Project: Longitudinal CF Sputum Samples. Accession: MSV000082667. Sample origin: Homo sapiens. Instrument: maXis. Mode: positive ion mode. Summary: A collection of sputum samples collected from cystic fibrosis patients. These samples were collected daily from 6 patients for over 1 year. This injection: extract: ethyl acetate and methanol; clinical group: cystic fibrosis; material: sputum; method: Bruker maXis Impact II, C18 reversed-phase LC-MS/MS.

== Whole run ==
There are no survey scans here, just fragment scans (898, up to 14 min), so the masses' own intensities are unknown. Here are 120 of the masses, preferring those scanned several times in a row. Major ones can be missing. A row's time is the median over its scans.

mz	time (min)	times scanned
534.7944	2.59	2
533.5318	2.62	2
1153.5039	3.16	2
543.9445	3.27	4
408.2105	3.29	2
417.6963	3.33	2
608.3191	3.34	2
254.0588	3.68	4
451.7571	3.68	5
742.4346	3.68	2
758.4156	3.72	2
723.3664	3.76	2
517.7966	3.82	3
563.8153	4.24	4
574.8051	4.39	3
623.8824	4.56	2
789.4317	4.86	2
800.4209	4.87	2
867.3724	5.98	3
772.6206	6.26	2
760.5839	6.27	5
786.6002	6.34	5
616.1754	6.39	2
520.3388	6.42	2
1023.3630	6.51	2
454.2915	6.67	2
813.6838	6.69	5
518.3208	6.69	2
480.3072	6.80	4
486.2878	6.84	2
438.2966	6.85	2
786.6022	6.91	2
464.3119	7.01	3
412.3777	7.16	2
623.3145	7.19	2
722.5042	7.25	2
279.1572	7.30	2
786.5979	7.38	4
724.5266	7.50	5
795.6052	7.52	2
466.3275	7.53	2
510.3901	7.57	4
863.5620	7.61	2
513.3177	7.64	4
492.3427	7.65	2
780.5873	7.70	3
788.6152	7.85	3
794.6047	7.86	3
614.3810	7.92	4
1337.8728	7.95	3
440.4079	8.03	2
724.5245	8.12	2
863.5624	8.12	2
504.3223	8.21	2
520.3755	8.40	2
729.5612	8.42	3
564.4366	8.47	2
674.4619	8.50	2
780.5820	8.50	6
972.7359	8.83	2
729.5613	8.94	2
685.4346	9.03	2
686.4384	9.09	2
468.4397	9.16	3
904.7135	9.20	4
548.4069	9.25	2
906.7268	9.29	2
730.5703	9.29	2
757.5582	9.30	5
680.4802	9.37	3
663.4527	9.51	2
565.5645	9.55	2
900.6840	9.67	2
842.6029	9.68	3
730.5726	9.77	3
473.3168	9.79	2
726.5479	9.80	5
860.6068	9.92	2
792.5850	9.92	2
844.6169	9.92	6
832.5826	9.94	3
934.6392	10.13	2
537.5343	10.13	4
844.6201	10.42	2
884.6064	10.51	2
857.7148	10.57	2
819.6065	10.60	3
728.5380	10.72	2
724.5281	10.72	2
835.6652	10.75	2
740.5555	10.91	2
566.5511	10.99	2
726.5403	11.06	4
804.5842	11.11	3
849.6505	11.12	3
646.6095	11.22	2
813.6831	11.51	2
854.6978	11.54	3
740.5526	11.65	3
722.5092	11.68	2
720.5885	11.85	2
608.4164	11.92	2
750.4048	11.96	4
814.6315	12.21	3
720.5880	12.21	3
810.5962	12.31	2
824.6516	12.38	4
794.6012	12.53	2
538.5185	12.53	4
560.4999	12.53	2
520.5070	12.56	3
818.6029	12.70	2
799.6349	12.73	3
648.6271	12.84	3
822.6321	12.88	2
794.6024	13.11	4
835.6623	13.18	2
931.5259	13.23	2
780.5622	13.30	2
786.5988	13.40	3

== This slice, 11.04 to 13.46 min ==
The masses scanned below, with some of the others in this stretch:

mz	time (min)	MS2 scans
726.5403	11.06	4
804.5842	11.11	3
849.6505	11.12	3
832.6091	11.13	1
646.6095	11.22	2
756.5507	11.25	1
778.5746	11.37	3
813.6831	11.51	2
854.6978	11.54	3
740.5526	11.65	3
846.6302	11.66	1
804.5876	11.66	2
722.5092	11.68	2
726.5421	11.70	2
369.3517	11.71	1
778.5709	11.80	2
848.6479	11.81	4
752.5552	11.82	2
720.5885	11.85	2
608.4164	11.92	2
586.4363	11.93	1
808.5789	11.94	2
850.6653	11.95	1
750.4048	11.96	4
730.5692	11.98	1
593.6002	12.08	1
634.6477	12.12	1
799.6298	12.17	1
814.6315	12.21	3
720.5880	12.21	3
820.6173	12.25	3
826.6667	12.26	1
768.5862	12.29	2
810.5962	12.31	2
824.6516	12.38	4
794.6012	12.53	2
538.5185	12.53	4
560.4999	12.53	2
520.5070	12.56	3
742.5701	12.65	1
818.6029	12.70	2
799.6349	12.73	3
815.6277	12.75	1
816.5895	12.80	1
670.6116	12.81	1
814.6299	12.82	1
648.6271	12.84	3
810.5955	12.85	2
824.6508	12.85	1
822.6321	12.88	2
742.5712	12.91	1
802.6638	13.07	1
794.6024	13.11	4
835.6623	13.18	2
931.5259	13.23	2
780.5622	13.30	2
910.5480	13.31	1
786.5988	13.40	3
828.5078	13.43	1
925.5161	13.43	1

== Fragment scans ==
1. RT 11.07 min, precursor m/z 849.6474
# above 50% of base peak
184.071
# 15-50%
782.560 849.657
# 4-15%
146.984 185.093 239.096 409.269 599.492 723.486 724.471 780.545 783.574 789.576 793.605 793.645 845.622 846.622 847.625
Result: Tentatively the lipid SM 44:6;O3 (C49H89N2O7P, [M+H]+).
Annotated peaks: 793.645 C48H90O6P+ | 789.576 C47H82O7P+ | 783.574 C47H80N2O5P+ | 146.984 C4H4O4P+

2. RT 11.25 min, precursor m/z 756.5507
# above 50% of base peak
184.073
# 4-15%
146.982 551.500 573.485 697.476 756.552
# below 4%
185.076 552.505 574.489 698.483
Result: Likely formula C42H78NO8P ([M+H]+, ion C42H79NO8P+).
Annotated peaks: 756.552 C42H79NO8P+ precursor | 697.476 C39H70O8P+ | 573.485 C37H65O4+ | 551.500 C35H67O4+

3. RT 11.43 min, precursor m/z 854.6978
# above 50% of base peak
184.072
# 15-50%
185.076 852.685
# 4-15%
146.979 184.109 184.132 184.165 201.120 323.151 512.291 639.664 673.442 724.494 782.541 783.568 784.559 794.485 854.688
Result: Tentative composition C50H97NO7P+.
Annotated peaks: 639.664 C42H87O3+ | 184.132 C10H18NO2+ | 184.109 C6H19NO3P+

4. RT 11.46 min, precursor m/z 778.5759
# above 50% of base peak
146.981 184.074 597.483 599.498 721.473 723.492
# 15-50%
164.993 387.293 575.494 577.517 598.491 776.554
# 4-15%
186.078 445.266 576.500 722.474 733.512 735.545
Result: Tentative composition C45H81NO7P+. This scan alone may not settle the call.
Annotated peaks: 733.512 C43H74O7P+ | 577.517 C37H69O4+ | 576.500 C36H66NO4+ | 164.993 C4H6O5P+

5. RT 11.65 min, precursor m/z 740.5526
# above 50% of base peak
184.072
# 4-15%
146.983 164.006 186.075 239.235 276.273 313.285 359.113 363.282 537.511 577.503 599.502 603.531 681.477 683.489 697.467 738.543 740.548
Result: Likely the lipid PC O-34:4 (C42H78NO7P, [M+H]+).
Annotated peaks: 603.531 C39H71O4+ | 599.502 C39H67O4+ | 313.285 C23H37+ | 239.235 C16H31O+ | 146.983 C4H4O4P+

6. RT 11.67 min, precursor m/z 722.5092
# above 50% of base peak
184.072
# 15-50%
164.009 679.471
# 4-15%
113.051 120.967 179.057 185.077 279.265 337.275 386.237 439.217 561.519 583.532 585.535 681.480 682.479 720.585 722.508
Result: Tentative composition C41H73NO7P+.
Annotated peaks: 722.508 C41H73NO7P+ precursor | 682.479 C38H69NO7P+ | 681.480 C39H70O7P+ | 679.471 C39H68O7P+ | 164.009 C4H7NO4P+ | 120.967 C2H2O4P+

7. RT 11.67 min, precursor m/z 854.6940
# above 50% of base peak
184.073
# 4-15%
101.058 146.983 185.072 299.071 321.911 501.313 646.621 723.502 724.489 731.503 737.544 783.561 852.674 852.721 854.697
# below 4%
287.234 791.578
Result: Tentative composition C50H97NO7P+. This scan alone may not settle the call.
Annotated peaks: 854.697 C50H97NO7P+ precursor | 646.621 C39H85NO3P+ | 146.983 C4H4O4P+ | 101.058 C5H9O2+

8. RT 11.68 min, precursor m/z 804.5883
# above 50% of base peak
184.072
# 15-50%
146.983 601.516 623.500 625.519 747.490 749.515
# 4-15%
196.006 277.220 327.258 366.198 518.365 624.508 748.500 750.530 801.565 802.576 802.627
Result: Tentative composition C47H83NO7P+.
Annotated peaks: 601.516 C39H69O4+ | 146.983 C4H4O4P+

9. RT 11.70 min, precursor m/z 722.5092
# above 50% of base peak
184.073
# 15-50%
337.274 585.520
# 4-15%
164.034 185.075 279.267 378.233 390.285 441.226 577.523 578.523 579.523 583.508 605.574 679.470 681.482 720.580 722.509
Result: Tentative composition C41H73NO7P+. Class: Glycerophospholipids.
Annotated peaks: 722.509 C41H73NO7P+ precursor | 681.482 C39H70O7P+ | 679.470 C39H68O7P+ | 585.520 C39H69O3+ | 583.508 C39H67O3+ | 578.523 C40H68NO+ | 577.523 C37H69O4+ | 337.274 C21H37O3+ | 279.267 C19H35O+ | 164.034 C8H6NO3+

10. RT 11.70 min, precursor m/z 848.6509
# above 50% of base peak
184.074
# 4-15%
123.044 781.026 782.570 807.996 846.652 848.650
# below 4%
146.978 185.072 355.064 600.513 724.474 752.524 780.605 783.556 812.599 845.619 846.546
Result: Tentatively the lipid PC O-42:6 (C50H90NO7P, [M+H]+).
Annotated peaks: 848.650 C50H91NO7P+ precursor | 123.044 C7H7O2+

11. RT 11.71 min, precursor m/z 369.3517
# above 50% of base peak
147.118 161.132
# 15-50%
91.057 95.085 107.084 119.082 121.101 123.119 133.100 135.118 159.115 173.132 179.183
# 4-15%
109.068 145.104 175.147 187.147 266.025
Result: The ion is C27H45+. Class: Steroids and steroid derivatives.
Chance of each structure: CC(C)CCCC(C)C1CCC2C3C=CC4=CCCCC4(C)C3CCC12C as [M+H]+ 0.09 | Cholesta-3,5-diene, CC(C)CCCC(C)C1CCC2C3CC=C4C=CCCC4(C)C3CCC12C as [M+H]+ 0.06 | Cholesterol, CC(C)CCCC(C)C1CCC2C3CC=C4CC(O)CCC4(C)C3CCC12C as [M+H-H2O]+ 0.05 | C=CC(C(C)C)C(C)C1CCC2C3CC=C4CCCCC4(C)C3CCC12C as [M+H]+ 0.04 | something else 0.76
Annotated peaks: 187.147 C14H19+ | 175.147 C13H19+ | 173.132 C13H17+ | 161.132 C12H17+ | 159.115 C12H15+ | 147.118 C11H15+ | 135.118 C10H15+ | 133.100 C10H13+ | 121.101 C9H13+ | 107.084 C8H11+ | 95.085 C7H11+

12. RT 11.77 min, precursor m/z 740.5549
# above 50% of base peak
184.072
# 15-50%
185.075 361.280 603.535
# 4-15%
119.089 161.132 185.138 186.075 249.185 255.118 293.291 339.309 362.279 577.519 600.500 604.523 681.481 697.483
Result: Likely formula C42H78NO7P ([M+H]+, ion C42H79NO7P+).
Annotated peaks: 681.481 C39H70O7P+ | 603.535 C39H71O4+ | 600.500 C38H66NO4+ | 577.519 C37H69O4+ | 362.279 C19H41NO3P+ | 255.118 C20H15+ | 249.185 C16H25O2+ | 161.132 C12H17+

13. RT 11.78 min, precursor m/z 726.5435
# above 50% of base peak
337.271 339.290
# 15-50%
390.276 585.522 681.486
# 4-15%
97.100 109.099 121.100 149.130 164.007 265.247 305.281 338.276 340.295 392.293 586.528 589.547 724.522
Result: Tentatively the lipid PE O-36:4 (C41H76NO7P, [M+H]+).
Annotated peaks: 681.486 C39H70O7P+ | 586.528 C35H73NO3P+ | 585.522 C39H69O3+ | 339.290 C21H39O3+ | 337.271 C21H37O3+ | 305.281 C21H37O+ | 121.100 C9H13+ | 97.100 C7H13+

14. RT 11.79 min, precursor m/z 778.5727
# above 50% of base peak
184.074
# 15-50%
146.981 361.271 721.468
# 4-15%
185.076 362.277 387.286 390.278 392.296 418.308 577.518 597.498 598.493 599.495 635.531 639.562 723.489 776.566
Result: Tentative composition C45H81NO7P+. Class: Glycerophospholipids.
Annotated peaks: 577.518 C37H69O4+ | 387.286 C25H39O3+ | 361.271 C23H37O3+

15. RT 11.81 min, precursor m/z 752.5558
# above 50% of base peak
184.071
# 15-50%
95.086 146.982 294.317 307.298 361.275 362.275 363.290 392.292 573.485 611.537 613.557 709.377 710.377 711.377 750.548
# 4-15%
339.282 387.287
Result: Tentative composition C43H79NO7P+. Class: Glycerophospholipids.
Annotated peaks: 613.557 C41H73O3+ | 611.537 C41H71O3+ | 573.485 C37H65O4+ | 387.287 C25H39O3+ | 363.290 C23H39O3+ | 307.298 C21H39O+ | 294.317 C20H40N+ | 146.982 C4H4O4P+ | 95.086 C7H11+

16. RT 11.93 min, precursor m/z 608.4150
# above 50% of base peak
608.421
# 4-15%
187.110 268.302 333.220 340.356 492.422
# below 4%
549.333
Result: Tentative composition C36H60NNaO3P+. Another ion of the same compound would help confirm this.

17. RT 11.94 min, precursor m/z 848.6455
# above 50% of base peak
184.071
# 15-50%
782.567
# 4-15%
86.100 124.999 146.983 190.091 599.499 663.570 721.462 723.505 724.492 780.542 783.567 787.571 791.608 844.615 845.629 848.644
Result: Tentative composition C50H91NO7P+. This scan alone may not settle the call.
Annotated peaks: 848.644 C50H91NO7P+ precursor | 599.499 C39H67O4+ | 146.983 C4H4O4P+ | 124.999 C2H6O4P+

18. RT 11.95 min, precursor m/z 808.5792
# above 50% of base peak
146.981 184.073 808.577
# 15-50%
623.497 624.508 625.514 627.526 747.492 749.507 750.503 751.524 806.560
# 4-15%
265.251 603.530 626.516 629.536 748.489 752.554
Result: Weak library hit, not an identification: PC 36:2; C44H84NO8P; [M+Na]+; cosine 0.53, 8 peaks. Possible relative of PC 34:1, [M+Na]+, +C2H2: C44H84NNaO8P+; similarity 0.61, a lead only. Precursor loses C3H9N to 749.507.

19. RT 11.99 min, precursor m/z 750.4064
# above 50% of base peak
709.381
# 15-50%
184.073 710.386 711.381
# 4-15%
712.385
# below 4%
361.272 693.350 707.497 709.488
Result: Candidate ion formulas, none certain: C39H60NO13+, score 0.13.

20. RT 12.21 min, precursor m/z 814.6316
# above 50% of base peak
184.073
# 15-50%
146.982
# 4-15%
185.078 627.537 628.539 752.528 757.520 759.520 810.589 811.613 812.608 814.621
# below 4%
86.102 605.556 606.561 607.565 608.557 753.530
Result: Likely formula C46H88NO8P ([M+H]+, ion C46H89NO8P+). Class: Glycerophospholipids.
Annotated peaks: 814.621 C46H89NO8P+ precursor | 628.539 C37H75NO4P+

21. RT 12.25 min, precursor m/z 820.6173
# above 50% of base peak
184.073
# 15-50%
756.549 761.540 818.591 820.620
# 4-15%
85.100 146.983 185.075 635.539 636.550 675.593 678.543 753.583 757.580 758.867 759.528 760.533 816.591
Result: Tentatively the lipid PC O-40:6 (C48H86NO7P, [M+H]+). This scan alone may not settle the call.
Annotated peaks: 820.620 C48H87NO7P+ precursor | 761.540 C45H78O7P+ | 753.583 C44H82O7P+ | 678.543 C37H77NO7P+ | 146.983 C4H4O4P+ | 85.100 C6H13+

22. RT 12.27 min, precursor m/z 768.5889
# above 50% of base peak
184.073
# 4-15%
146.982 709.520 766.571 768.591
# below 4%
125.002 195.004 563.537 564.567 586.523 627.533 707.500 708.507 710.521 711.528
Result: Tentative composition C44H83NO7P+. This scan alone may not settle the call.
Annotated peaks: 768.591 C44H83NO7P+ precursor | 709.520 C41H74O7P+

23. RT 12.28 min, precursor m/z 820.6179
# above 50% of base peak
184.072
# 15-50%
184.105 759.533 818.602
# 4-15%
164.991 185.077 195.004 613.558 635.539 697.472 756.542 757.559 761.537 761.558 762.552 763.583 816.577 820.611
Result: Likely formula C48H86NO7P ([M+H]+, ion C48H87NO7P+).
Annotated peaks: 820.611 C48H87NO7P+ precursor | 613.558 C41H73O3+ | 195.004 C5H8O6P+

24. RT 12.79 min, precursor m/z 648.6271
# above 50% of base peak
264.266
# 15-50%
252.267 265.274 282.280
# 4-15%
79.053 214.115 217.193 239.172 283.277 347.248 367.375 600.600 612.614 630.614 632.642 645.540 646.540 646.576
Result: Lipid: Cer 18:1;O2/24:1 (C42H81NO3, [M+H]+). Double-bond positions are not determined.
Annotated peaks: 630.614 C42H80NO2+ | 282.280 C18H36NO+ | 264.266 C18H34N+ | 252.267 C17H34N+ | 217.193 C16H25+ | 79.053 C6H7+

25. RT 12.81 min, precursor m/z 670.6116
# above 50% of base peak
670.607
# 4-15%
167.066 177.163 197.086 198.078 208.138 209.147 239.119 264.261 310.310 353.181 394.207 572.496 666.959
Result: Elutes with scan 24, and the two masses fit one molecule, C42H81NO3, as [M+H]+ there and [M+Na]+ here. The ion is then C42H81NNaO3+.

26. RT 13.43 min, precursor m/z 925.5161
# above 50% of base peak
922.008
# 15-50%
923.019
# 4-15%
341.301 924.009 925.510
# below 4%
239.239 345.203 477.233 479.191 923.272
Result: Tentative composition C47H83KO13P+. Another ion of the same compound would help confirm this. Some main peaks are unassigned, so the spectrum may be mixed.

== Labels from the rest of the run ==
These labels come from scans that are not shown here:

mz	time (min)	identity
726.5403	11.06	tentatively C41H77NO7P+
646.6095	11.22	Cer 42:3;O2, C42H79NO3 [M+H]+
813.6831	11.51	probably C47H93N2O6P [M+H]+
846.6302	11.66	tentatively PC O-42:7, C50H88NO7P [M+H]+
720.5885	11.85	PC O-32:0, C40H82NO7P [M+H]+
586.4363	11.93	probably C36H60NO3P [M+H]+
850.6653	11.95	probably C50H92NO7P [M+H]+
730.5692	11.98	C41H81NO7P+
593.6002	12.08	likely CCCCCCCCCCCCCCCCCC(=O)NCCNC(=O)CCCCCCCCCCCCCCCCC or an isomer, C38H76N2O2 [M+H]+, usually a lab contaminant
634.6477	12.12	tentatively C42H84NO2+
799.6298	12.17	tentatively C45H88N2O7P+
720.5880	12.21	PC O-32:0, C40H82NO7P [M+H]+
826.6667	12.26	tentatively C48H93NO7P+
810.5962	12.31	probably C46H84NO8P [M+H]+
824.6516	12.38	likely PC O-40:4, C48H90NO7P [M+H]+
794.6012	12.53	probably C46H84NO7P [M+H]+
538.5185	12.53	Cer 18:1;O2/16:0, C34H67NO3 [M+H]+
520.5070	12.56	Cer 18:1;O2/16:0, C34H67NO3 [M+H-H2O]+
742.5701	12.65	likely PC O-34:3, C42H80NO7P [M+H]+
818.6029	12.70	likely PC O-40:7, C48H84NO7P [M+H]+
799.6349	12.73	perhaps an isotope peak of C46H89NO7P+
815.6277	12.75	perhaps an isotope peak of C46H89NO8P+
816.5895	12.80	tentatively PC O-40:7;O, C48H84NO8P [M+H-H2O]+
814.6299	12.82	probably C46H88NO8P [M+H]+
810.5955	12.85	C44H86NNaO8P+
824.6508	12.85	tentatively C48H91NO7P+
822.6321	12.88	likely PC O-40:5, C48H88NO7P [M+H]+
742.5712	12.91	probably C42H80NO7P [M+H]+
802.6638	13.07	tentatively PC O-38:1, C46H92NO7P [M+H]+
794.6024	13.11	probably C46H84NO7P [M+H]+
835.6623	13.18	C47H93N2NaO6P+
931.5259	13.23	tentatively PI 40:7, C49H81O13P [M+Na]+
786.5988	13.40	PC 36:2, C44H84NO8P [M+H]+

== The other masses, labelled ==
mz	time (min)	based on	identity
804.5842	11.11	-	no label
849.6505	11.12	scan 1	tentatively SM 44:6;O3, C49H89N2O7P [M+H]+
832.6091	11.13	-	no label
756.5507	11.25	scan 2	probably C42H78NO8P [M+H]+
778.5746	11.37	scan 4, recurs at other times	tentatively C45H81NO7P+ (perhaps background, or a peak's tail)
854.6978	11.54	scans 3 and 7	tentatively C50H97NO7P+
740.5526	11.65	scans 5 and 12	likely PC O-34:4, C42H78NO7P [M+H]+
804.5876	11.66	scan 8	tentatively C47H83NO7P+
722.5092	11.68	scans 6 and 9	tentatively C41H73NO7P+
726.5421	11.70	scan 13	tentatively PE O-36:4, C41H76NO7P [M+H]+
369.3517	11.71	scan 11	C27H45+
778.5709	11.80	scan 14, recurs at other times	tentatively C45H81NO7P+ (perhaps background, or a peak's tail)
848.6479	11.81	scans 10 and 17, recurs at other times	tentatively PC O-42:6, C50H90NO7P [M+H]+ (perhaps background, or a peak's tail)
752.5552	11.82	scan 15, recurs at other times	tentatively C43H79NO7P+ (perhaps background, or a peak's tail)
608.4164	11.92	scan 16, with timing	probably [M+Na]+ of the molecule that gives 586.4363 (C36H60NO3P)
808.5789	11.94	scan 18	no label
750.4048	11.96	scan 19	no label
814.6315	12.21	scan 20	probably C46H88NO8P [M+H]+
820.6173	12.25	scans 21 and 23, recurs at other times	tentatively PC O-40:6, C48H86NO7P [M+H]+ (perhaps background, or a peak's tail)
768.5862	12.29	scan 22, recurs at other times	tentatively C44H83NO7P+ (perhaps background, or a peak's tail)
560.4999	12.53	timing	probably [M+Na]+ of the molecule that gives 538.5185 (Cer 18:1;O2/16:0)
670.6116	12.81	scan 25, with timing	probably [M+Na]+ of the molecule that gives 648.6271 (Cer 18:1;O2/24:1)
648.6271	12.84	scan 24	Cer 18:1;O2/24:1, C42H81NO3 [M+H]+
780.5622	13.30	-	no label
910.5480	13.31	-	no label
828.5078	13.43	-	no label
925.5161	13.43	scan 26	tentatively C47H83KO13P+ (the spectrum may be mixed)

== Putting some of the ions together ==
- At 11.93 min, 2 masses probably come from one molecule, C36H60NO3P: 586.4363 [M+H]+ and 608.4164 [M+Na]+.
- At 12.53 min, 2 masses probably come from one molecule, Cer 18:1;O2/16:0 (C34H67NO3): 538.5185 [M+H]+ and 560.4999 [M+Na]+.
- At 12.84 min, 2 masses probably come from one molecule, Cer 18:1;O2/24:1 (C42H81NO3): 648.6271 [M+H]+ and 670.6116 [M+Na]+.